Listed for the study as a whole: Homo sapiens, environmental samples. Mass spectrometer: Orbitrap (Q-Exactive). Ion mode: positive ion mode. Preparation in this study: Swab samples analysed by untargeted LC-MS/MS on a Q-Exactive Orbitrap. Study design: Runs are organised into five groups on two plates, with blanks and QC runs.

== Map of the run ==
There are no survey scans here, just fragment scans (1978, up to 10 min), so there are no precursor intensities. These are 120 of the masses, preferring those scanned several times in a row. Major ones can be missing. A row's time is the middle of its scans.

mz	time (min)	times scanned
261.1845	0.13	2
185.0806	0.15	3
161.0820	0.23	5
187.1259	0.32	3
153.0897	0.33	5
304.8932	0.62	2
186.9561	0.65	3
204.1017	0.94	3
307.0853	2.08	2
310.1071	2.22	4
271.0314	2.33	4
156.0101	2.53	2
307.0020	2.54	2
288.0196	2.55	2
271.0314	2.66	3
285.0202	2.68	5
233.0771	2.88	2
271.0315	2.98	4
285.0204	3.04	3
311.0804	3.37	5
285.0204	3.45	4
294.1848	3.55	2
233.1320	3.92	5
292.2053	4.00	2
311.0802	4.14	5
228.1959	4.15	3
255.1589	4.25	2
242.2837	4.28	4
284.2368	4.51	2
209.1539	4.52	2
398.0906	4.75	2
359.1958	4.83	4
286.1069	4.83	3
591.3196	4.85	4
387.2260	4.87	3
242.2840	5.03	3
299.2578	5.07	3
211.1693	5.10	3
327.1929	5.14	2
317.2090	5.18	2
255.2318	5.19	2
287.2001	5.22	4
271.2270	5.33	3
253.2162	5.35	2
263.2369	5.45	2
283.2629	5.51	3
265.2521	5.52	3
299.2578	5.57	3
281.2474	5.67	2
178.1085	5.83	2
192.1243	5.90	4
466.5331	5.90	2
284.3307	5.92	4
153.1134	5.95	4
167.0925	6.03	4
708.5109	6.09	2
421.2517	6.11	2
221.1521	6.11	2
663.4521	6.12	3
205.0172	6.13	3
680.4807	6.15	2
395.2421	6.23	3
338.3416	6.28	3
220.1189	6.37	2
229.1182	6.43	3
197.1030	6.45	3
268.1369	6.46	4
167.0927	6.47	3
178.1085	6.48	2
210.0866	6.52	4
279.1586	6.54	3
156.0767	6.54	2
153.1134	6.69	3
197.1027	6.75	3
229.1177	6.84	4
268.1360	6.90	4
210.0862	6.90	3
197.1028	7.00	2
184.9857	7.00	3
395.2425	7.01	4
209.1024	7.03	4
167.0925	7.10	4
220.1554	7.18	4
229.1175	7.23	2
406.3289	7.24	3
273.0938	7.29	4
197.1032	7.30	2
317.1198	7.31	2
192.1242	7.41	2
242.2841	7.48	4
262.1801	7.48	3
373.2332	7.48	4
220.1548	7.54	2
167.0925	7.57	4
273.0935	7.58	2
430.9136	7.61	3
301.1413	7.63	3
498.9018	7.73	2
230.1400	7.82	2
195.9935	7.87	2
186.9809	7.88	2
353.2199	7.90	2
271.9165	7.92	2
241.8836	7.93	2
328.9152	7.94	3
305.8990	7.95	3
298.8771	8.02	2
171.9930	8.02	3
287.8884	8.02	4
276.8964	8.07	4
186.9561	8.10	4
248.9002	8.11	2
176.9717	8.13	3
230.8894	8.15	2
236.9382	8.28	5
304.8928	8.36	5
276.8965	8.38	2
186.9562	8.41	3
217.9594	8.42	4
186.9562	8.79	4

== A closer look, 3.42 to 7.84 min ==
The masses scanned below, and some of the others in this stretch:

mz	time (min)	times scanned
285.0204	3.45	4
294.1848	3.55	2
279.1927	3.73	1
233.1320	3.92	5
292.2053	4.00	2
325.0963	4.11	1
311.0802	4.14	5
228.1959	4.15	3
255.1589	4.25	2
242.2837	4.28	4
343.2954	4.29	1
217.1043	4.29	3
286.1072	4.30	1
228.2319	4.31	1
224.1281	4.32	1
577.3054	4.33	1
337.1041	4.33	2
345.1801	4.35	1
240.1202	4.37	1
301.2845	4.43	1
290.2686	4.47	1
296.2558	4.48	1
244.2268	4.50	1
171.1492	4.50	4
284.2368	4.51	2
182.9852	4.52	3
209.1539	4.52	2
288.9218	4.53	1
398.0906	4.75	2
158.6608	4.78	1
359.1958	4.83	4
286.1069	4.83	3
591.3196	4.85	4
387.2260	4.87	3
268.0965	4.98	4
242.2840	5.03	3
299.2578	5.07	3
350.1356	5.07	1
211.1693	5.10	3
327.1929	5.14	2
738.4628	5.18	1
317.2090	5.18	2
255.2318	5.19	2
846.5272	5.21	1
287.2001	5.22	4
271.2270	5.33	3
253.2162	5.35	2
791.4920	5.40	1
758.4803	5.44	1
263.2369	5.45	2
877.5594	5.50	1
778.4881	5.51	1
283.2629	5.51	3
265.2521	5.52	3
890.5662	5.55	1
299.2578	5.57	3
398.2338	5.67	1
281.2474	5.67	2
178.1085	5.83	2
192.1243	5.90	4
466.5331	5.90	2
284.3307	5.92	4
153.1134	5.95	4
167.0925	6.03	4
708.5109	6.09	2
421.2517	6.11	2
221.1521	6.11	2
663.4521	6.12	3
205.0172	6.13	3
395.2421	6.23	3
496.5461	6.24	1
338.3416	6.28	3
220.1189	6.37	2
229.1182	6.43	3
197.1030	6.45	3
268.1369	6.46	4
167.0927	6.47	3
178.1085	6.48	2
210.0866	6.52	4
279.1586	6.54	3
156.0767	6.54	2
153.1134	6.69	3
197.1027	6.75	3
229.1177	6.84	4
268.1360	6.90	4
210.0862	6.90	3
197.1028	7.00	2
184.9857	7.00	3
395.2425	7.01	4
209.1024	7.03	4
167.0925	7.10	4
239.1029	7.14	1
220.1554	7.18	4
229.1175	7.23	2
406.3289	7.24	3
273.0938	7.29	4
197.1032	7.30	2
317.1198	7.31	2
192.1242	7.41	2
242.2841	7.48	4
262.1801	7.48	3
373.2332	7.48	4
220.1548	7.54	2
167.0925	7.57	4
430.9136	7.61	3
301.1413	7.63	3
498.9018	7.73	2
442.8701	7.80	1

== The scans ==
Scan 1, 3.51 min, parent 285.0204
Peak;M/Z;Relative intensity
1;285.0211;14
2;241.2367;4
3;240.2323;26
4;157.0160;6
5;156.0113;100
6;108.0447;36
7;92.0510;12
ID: [M+H]+ of C10H9ClN4O2S; best candidate, uncertain: Sulfachloropyridazine, Nc1ccc(S(=O)(=O)Nc2ccc(Cl)nn2)cc1. The call may need more than this one scan.
Chance of each structure for C10H9ClN4O2S [M+H]+: Sulfachloropyridazine, Nc1ccc(S(=O)(=O)Nc2ccc(Cl)nn2)cc1 0.53; Sulfaclozine, Nc1ccc(S(=O)(=O)Nc2cncc(Cl)n2)cc1 0.08; other 0.39
Annotated peaks: 285.0211 precursor; 156.0113 C6H6NO2S+ (loss of C4H4ClN3); 108.0447 C6H6NO+ (loss of C4H4ClN3OS)

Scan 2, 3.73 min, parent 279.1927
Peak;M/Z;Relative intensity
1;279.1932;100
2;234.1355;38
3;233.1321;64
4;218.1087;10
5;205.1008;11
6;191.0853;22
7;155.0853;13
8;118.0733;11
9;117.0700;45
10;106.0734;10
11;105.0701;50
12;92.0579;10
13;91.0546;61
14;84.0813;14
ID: Ion formula probably C20H24N+. The selected precursor is its M+1 isotope peak.

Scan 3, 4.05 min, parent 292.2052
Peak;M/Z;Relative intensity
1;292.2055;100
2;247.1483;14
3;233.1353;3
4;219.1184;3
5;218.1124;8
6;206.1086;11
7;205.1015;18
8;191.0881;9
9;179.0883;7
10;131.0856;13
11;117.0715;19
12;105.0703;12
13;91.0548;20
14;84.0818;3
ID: Ion C21H26N+, likely [M+H]+ of C21H25N; structure open. A better scan would help confirm this.
Annotated peaks: 292.2055 precursor; 247.1483 C19H19+ (loss of C2H7N); 206.1086 C16H14+•; 205.1015 C16H13+ (loss of C5H13N); 131.0856 C10H11+ (loss of C11H15N); 105.0703 C8H9+ (loss of C13H17N); 91.0548 C7H7+; 84.0818 C5H10N+

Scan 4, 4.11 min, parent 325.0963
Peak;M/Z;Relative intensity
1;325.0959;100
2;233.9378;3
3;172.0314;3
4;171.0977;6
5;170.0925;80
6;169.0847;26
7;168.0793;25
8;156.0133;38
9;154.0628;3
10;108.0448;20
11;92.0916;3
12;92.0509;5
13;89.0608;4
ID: Ion formula probably C13H17N4O4S+. The call may need more than this one scan.
Chance of each structure for C13H16N4O4S [M+H]+: COc1nc(C)nc(NS(=O)(=O)c2ccc(N)cc2)c1OC (in silico) 0.12; COc1cc(N(C)S(=O)(=O)c2ccc(N)cc2)nc(OC)n1 0.03; other 0.85
Annotated peaks: 325.0959 precursor; 170.0925 C7H12N3O2+ (loss of C6H5NO2S); 169.0847 C7H11N3O2+•; 168.0793 C9H12O3+•; 108.0448 C6H6NO+; 89.0608 C4H9O2+

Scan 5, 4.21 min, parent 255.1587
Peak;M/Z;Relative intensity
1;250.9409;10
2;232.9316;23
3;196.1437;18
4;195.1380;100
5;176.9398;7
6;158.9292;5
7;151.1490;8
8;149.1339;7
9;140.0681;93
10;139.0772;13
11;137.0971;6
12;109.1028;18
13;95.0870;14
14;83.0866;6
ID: Ion C14H23O4+, likely [M+H]+ of C14H22O4; structure open. Some main peaks are unassigned, so the spectrum may be mixed.

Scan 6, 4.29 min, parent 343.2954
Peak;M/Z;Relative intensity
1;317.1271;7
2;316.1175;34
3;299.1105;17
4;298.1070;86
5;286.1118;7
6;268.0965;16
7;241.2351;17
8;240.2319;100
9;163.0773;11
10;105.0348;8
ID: Composition C19H39N2O3+; not identified further. A better scan would help confirm this. Some main peaks are unassigned, so the spectrum may be mixed.

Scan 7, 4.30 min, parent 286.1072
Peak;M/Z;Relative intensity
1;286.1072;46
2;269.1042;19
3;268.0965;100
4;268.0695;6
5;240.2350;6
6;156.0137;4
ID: [M+H]+ of C16H15NO4, probably Coumarin 343, O=C(O)c1cc2cc3c4c(c2oc1=O)CCCN4CCC3.
Chance of each structure for C16H15NO4 [M+H]+: Coumarin 343, O=C(O)c1cc2cc3c4c(c2oc1=O)CCCN4CCC3 0.75; other 0.25
Annotated peaks: 286.1072 precursor; 268.0965 C16H14NO3+ (loss of H2O)

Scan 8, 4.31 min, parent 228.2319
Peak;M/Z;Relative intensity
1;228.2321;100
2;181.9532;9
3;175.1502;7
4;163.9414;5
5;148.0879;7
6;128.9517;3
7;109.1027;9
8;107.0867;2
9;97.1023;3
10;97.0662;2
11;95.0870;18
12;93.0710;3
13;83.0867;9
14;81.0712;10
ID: Composition C14H30NO+; not identified further. A better scan would help confirm this.

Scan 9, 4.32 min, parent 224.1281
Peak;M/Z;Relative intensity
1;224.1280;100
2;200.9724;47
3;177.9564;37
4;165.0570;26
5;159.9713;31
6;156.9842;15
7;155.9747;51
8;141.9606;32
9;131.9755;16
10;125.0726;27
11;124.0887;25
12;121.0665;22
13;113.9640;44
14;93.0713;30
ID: Ion formula probably C12H18NO3+. Another ion of the same compound would help confirm this. Some main peaks are unassigned, so the spectrum may be mixed.

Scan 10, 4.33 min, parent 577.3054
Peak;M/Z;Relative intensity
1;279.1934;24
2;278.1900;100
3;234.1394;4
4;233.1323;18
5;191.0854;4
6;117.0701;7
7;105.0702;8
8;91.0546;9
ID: Small ions: 117.0701 C9H9+, 105.0702 C8H9+, 91.0546 C7H7+. No confident formula. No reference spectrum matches.

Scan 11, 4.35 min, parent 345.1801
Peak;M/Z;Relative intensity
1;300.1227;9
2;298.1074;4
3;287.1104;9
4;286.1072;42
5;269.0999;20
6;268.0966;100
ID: Ion formula probably C19H25N2O4+.
Chance of each structure for C19H21NO4 [M+NH4]+: CCCOC(=O)c1cccc(N2C(=O)C3C4CCC(C4)C3C2=O)c1 0.12; CC(C)OC(=O)c1cccc(N2C(=O)C3C4CCC(C4)C3C2=O)c1 0.08; CC(C)OC(=O)c1cc2cc3c4c(c2oc1=O)CCCN4CCC3 0.04; other 0.76
Annotated peaks: 300.1227 C17H18NO4+ (loss of C2H7N); 286.1072 C16H16NO4+ (loss of C3H9N); 268.0966 C16H14NO3+

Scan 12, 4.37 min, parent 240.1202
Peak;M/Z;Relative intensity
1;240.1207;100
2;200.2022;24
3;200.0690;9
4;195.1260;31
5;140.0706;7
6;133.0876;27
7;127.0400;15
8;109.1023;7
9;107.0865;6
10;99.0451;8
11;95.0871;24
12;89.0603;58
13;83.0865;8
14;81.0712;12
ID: Small ions: 89.0603 C4H9O2+. Often a marker: 89.0603 (polyethylene glycol unit); isomers are possible. No confident formula. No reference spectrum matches.

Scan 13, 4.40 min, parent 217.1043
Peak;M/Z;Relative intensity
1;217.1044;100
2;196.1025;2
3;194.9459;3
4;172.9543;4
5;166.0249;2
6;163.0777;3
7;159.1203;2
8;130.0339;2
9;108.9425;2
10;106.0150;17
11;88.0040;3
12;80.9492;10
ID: Reads as inorganic or metal-containing ion. A better scan would help confirm this.

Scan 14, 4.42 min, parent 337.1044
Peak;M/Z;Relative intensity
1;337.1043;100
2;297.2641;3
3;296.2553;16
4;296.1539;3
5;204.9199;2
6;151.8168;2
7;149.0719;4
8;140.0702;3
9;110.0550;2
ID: Composition C18H18NaO5+; not identified further. Another ion of the same compound would help confirm this.

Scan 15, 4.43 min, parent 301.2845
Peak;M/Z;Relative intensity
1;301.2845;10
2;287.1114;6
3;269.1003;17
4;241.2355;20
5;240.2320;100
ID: Ion C17H37N2O2+, likely [M+H]+ of C17H36N2O2; structure open. A better scan would help confirm this.
Chance of each structure for C17H36N2O2 [M+H]+: lauramidopropyl dimethylamine oxide, CCCCCCCCCCCC(=O)NCCC[N+](C)(C)[O-] 0.25; other 0.75
Annotated peaks: 301.2845 precursor; 240.2320 C15H30NO+ (loss of C2H7NO)

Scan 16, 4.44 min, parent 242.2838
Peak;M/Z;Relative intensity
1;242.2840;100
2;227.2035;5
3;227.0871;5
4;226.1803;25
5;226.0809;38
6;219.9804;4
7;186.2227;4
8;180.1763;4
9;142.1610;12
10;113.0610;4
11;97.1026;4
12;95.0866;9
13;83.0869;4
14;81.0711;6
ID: Ion formula probably C16H36N+.

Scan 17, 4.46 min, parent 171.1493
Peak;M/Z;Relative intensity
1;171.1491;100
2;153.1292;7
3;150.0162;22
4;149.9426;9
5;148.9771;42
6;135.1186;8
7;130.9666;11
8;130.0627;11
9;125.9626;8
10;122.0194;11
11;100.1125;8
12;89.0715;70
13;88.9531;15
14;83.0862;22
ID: Ion C9H19N2O+, likely [M+H]+ of C9H18N2O; structure open.

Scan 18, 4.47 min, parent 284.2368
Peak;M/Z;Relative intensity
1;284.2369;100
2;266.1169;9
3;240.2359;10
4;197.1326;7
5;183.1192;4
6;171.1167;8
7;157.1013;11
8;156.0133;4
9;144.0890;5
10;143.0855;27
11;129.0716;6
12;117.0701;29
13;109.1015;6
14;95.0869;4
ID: Formula candidates: C20H30N+, score 0.64. Under C20H30N+: assigned ions: 197.1326 C15H17+, 171.1167 C13H15+, 157.1013 C12H13+, 143.0855 C11H11+, 117.0701 C9H9+, 109.1015 C8H13+. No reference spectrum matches.

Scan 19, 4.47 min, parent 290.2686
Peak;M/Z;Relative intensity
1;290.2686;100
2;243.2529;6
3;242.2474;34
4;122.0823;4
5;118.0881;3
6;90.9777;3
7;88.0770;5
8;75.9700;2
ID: Ion formula probably C16H36NO3+. A better scan would help confirm this.
Annotated peaks: 290.2686 precursor; 242.2474 C15H32NO+ (loss of CH4O2); 122.0823 C4H12NO3+ (loss of C12H24)

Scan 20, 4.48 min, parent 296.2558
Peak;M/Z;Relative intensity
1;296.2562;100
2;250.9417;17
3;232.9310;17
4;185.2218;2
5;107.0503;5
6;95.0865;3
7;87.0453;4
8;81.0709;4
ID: Composition C16H35NNaO2+; not identified further. Another ion of the same compound would help confirm this.

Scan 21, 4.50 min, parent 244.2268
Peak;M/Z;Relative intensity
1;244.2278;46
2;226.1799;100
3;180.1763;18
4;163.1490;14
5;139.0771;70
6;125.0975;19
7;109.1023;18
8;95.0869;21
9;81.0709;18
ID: Ion formula probably C14H30NO2+.

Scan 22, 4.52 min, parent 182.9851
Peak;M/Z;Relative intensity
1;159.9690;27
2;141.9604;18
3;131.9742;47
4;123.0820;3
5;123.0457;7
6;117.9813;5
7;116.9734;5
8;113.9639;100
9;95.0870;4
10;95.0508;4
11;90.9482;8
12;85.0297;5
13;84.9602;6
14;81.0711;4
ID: Reads as inorganic or metal-containing ion.

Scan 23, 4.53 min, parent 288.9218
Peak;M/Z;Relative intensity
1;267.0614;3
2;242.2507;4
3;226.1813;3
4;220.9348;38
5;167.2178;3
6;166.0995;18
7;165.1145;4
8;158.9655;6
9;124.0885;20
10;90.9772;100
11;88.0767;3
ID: Reads as inorganic or metal-containing ion.

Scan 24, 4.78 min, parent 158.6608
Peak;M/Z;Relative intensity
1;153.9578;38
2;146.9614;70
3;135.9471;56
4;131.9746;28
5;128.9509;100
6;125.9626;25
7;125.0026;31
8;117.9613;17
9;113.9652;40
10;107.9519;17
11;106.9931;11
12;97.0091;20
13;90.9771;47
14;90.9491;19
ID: Reads as inorganic or metal-containing ion.

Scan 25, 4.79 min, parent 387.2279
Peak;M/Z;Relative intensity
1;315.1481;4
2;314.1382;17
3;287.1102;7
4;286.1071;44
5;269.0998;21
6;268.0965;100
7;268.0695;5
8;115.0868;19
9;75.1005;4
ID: Small ions: 115.0868 C5H11N2O+. Formula candidates: C22H31N2O4+, score 0.15. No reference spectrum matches.

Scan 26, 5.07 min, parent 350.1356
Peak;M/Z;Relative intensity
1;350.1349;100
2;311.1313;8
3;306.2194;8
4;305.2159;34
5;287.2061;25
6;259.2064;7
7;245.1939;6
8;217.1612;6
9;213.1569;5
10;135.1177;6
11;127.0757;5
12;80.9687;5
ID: Composition C19H21NNaO4+; not identified further. Another ion of the same compound would help confirm this.

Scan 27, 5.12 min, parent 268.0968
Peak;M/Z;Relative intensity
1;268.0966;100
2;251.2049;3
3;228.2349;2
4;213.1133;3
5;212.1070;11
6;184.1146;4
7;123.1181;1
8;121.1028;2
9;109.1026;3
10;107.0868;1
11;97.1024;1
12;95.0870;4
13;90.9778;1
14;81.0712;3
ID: Ion formula probably C16H14NO3+. A better scan would help confirm this.

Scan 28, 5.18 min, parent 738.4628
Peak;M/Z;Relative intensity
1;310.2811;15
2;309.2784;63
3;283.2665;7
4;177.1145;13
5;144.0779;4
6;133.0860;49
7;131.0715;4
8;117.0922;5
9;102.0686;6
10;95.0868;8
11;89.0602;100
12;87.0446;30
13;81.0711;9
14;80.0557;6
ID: Ion formula probably C36H68NO14+.
Annotated peaks: 309.2784 C20H37O2+; 177.1145 C11H15NO+•; 133.0860 C6H13O3+; 117.0922 C6H13O2+; 89.0602 C4H9O2+; 87.0446 C4H7O2+

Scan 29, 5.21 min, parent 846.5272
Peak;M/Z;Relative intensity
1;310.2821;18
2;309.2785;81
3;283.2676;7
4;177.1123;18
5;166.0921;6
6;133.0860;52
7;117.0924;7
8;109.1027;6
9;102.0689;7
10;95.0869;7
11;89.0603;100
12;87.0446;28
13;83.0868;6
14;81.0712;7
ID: Small ions: 133.0860 C6H13O3+, 89.0603 C4H9O2+, 87.0446 C4H7O2+. Often a marker: 133.0860 (polyethylene glycol unit), 89.0603 (polyethylene glycol unit); isomers are possible. No confident formula. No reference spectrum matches.

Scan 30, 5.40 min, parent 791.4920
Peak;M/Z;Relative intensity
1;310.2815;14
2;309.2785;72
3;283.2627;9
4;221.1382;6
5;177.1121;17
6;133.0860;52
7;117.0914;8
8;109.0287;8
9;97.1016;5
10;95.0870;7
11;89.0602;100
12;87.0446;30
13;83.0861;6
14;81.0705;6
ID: Small ions: 133.0860 C6H13O3+, 117.0914 C6H13O2+, 109.0287 C6H5O2+, 97.1016 C7H13+, 89.0602 C4H9O2+, 87.0446 C4H7O2+, 83.0861 C6H11+, 81.0705 C6H9+. Often a marker: 133.0860 (polyethylene glycol unit), 89.0602 (polyethylene glycol unit); isomers are possible. No confident formula. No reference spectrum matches.

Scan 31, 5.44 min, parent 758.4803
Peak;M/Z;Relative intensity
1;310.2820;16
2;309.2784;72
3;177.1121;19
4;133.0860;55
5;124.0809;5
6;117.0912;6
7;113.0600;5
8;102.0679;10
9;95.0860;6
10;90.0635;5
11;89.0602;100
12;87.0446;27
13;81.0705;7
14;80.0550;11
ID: Small ions: 133.0860 C6H13O3+, 117.0912 C6H13O2+, 95.0860 C7H11+, 89.0602 C4H9O2+, 87.0446 C4H7O2+, 81.0705 C6H9+. Often a marker: 133.0860 (polyethylene glycol unit), 89.0602 (polyethylene glycol unit); isomers are possible. Formula candidates: C36H73NO13P+, score 0.47; C41H69NNaO10+, score 0.21. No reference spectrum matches.

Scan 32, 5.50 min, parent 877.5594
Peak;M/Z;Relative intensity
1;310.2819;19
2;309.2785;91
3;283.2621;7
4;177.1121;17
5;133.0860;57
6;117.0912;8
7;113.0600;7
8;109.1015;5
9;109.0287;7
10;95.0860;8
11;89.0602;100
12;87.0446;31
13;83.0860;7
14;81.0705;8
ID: Small ions: 133.0860 C6H13O3+, 117.0912 C6H13O2+, 113.0600 C6H9O2+, 109.1015 C8H13+, 109.0287 C6H5O2+, 95.0860 C7H11+, 89.0602 C4H9O2+, 87.0446 C4H7O2+, 83.0860 C6H11+, 81.0705 C6H9+. Often a marker: 133.0860 (polyethylene glycol unit), 89.0602 (polyethylene glycol unit); isomers are possible. No confident formula. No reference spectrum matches.

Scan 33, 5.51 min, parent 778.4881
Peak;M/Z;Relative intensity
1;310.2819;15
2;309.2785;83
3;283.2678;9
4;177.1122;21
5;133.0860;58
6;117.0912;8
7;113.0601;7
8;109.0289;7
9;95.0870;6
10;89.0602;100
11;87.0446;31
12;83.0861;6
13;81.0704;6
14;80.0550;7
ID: Small ions: 133.0860 C6H13O3+, 117.0912 C6H13O2+, 113.0601 C6H9O2+, 109.0289 C6H5O2+, 89.0602 C4H9O2+, 87.0446 C4H7O2+, 83.0861 C6H11+, 81.0704 C6H9+. Often a marker: 133.0860 (polyethylene glycol unit), 89.0602 (polyethylene glycol unit); isomers are possible. No confident formula. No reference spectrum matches.

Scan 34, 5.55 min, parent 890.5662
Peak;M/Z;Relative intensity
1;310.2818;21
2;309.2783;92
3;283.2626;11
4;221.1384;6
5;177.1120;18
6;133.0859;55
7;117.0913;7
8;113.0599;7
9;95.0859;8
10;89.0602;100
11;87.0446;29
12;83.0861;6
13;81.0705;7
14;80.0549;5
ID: Small ions: 133.0859 C6H13O3+, 117.0913 C6H13O2+, 113.0599 C6H9O2+, 95.0859 C7H11+, 89.0602 C4H9O2+, 87.0446 C4H7O2+, 83.0861 C6H11+, 81.0705 C6H9+. Often a marker: 133.0859 (polyethylene glycol unit), 89.0602 (polyethylene glycol unit); isomers are possible. No confident formula. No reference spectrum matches.

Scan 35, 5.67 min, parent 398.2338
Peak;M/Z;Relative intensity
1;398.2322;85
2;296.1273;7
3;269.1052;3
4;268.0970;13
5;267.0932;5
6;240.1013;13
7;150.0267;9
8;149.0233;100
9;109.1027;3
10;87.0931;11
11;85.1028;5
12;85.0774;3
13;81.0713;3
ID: [M+H]+ of C24H31NO4; a weak lead is Diethylamino hydroxybenzoyl hexyl benzoate, CCCCCCOC(=O)c1ccccc1C(=O)c1ccc(N(CC)CC)cc1O or something close to it.
Chance of each structure for C24H31NO4 [M+H]+: Diethylamino hydroxybenzoyl hexyl benzoate, CCCCCCOC(=O)c1ccccc1C(=O)c1ccc(N(CC)CC)cc1O 0.26; other 0.74
Annotated peaks: 398.2322 precursor; 268.0970 C16H14NO3+ (loss of C8H18O); 149.0233 C8H5O3+

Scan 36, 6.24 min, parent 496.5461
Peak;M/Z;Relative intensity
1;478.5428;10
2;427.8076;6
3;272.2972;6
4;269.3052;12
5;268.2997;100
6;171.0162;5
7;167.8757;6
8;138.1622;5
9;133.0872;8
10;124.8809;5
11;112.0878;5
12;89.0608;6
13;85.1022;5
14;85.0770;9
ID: Formula candidates: C33H70NO+, score 0.12. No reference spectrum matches.

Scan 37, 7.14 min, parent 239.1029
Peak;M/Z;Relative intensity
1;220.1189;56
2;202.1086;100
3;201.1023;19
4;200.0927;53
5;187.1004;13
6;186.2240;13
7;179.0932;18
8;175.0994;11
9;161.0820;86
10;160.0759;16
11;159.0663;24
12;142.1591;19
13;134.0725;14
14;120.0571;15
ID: Small ions: 161.0820 C8H9N4+. No confident formula. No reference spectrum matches.

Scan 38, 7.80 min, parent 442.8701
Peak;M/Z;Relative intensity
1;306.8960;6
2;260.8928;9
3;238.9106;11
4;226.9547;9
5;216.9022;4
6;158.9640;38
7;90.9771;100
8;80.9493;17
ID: Reads as inorganic or metal-containing ion.

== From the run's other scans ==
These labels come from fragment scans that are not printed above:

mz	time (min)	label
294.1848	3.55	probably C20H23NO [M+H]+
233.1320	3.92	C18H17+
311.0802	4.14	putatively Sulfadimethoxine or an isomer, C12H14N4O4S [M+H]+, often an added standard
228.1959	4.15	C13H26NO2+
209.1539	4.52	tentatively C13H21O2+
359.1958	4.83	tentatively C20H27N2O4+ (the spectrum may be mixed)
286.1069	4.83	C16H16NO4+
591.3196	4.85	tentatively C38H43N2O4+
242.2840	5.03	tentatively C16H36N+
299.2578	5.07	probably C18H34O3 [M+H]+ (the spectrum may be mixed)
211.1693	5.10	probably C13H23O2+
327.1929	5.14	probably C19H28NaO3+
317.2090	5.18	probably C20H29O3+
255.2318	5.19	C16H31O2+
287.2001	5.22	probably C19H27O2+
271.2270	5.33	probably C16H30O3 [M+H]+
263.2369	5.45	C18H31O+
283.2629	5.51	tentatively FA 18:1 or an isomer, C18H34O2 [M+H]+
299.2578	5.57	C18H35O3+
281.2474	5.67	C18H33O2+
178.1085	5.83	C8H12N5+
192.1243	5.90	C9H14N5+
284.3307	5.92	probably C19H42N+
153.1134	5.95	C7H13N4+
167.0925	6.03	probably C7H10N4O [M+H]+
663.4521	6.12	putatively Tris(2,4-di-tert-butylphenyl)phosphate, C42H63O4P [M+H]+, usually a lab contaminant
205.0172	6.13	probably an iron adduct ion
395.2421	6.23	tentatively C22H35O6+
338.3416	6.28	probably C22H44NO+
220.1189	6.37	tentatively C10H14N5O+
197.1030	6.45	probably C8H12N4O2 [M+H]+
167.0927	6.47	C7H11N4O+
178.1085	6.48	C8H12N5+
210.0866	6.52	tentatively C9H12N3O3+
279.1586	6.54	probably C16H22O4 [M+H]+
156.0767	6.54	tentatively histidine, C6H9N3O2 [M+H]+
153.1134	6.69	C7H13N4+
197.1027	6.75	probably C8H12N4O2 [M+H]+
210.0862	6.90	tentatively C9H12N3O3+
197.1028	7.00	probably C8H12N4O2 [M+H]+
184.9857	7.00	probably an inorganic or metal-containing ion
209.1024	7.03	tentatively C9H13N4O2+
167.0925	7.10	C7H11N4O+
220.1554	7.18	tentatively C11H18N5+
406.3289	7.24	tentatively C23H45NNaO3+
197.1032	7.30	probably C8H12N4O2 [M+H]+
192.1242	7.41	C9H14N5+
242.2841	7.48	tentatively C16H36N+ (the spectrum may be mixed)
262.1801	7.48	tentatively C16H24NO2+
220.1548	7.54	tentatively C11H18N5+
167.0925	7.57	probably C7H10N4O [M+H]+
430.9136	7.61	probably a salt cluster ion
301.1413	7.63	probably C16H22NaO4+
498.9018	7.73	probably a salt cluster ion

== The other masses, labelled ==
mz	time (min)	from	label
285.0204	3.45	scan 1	tentatively Sulfachloropyridazine, C10H9ClN4O2S [M+H]+, often an added standard
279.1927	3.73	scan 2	perhaps an isotope peak of C20H24N+
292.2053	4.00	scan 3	probably C21H25N [M+H]+
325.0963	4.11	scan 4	tentatively C13H17N4O4S+
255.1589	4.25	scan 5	probably C14H22O4 [M+H]+ (the spectrum may be mixed)
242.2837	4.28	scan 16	tentatively C16H36N+
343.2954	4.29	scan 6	probably C19H39N2O3+ (the spectrum may be mixed)
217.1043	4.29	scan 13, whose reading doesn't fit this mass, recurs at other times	unassigned (perhaps background, or a peak's tail)
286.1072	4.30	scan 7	likely Coumarin 343, C16H15NO4 [M+H]+, usually a lab contaminant
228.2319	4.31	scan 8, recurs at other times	probably C14H30NO+ (perhaps background, or a peak's tail)
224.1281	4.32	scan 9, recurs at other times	tentatively C12H18NO3+ (the spectrum may be mixed) (perhaps background, or a peak's tail)
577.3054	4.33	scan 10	unassigned
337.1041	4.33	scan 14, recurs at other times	probably C18H18NaO5+ (perhaps background, or a peak's tail)
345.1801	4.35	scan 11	tentatively C19H25N2O4+
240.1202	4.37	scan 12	unassigned
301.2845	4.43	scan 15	probably C17H36N2O2 [M+H]+
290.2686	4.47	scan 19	tentatively C16H36NO3+
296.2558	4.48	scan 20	probably C16H35NNaO2+
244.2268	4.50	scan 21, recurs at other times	tentatively C14H30NO2+ (perhaps background, or a peak's tail)
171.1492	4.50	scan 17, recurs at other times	probably C9H18N2O [M+H]+ (perhaps background, or a peak's tail)
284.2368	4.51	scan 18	unassigned
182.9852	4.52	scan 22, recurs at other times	probably an inorganic or metal-containing ion (perhaps background, or a peak's tail)
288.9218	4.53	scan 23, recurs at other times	probably an inorganic or metal-containing ion (perhaps background, or a peak's tail)
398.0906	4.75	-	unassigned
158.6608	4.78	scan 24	probably an inorganic or metal-containing ion
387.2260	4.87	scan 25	unassigned
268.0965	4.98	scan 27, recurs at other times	tentatively C16H14NO3+ (perhaps background, or a peak's tail)
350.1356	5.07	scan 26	probably C19H21NNaO4+
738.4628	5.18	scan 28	tentatively C36H68NO14+
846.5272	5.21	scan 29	unassigned
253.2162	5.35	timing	probably [M+H-H2O]+ of the molecule that gives 271.2270 (C16H30O3)
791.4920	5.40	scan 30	unassigned
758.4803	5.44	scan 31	unassigned
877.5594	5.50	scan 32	unassigned
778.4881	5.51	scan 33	unassigned
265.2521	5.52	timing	probably [M+H-H2O]+ of the molecule that gives 283.2629 (tentatively FA 18:1 or an isomer)
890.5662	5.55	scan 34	unassigned
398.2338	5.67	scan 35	tentatively Diethylamino hydroxybenzoyl hexyl benzoate or an isomer, C24H31NO4 [M+H]+
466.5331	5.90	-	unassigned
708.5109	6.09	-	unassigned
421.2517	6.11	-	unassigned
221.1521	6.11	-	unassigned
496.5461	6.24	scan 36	unassigned
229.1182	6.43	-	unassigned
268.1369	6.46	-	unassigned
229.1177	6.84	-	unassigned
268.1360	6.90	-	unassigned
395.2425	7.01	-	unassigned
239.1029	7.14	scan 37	unassigned
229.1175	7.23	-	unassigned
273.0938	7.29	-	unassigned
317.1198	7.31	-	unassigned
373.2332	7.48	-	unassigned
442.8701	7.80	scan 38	probably an inorganic or metal-containing ion

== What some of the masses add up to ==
- At 5.33 min, 2 masses probably come from one molecule, C16H30O3: 271.2270 [M+H]+ and 253.2162 [M+H-H2O]+.
- At 5.51 min, 2 masses probably come from one molecule, tentatively FA 18:1 or an isomer (C18H34O2): 283.2629 [M+H]+ and 265.2521 [M+H-H2O]+.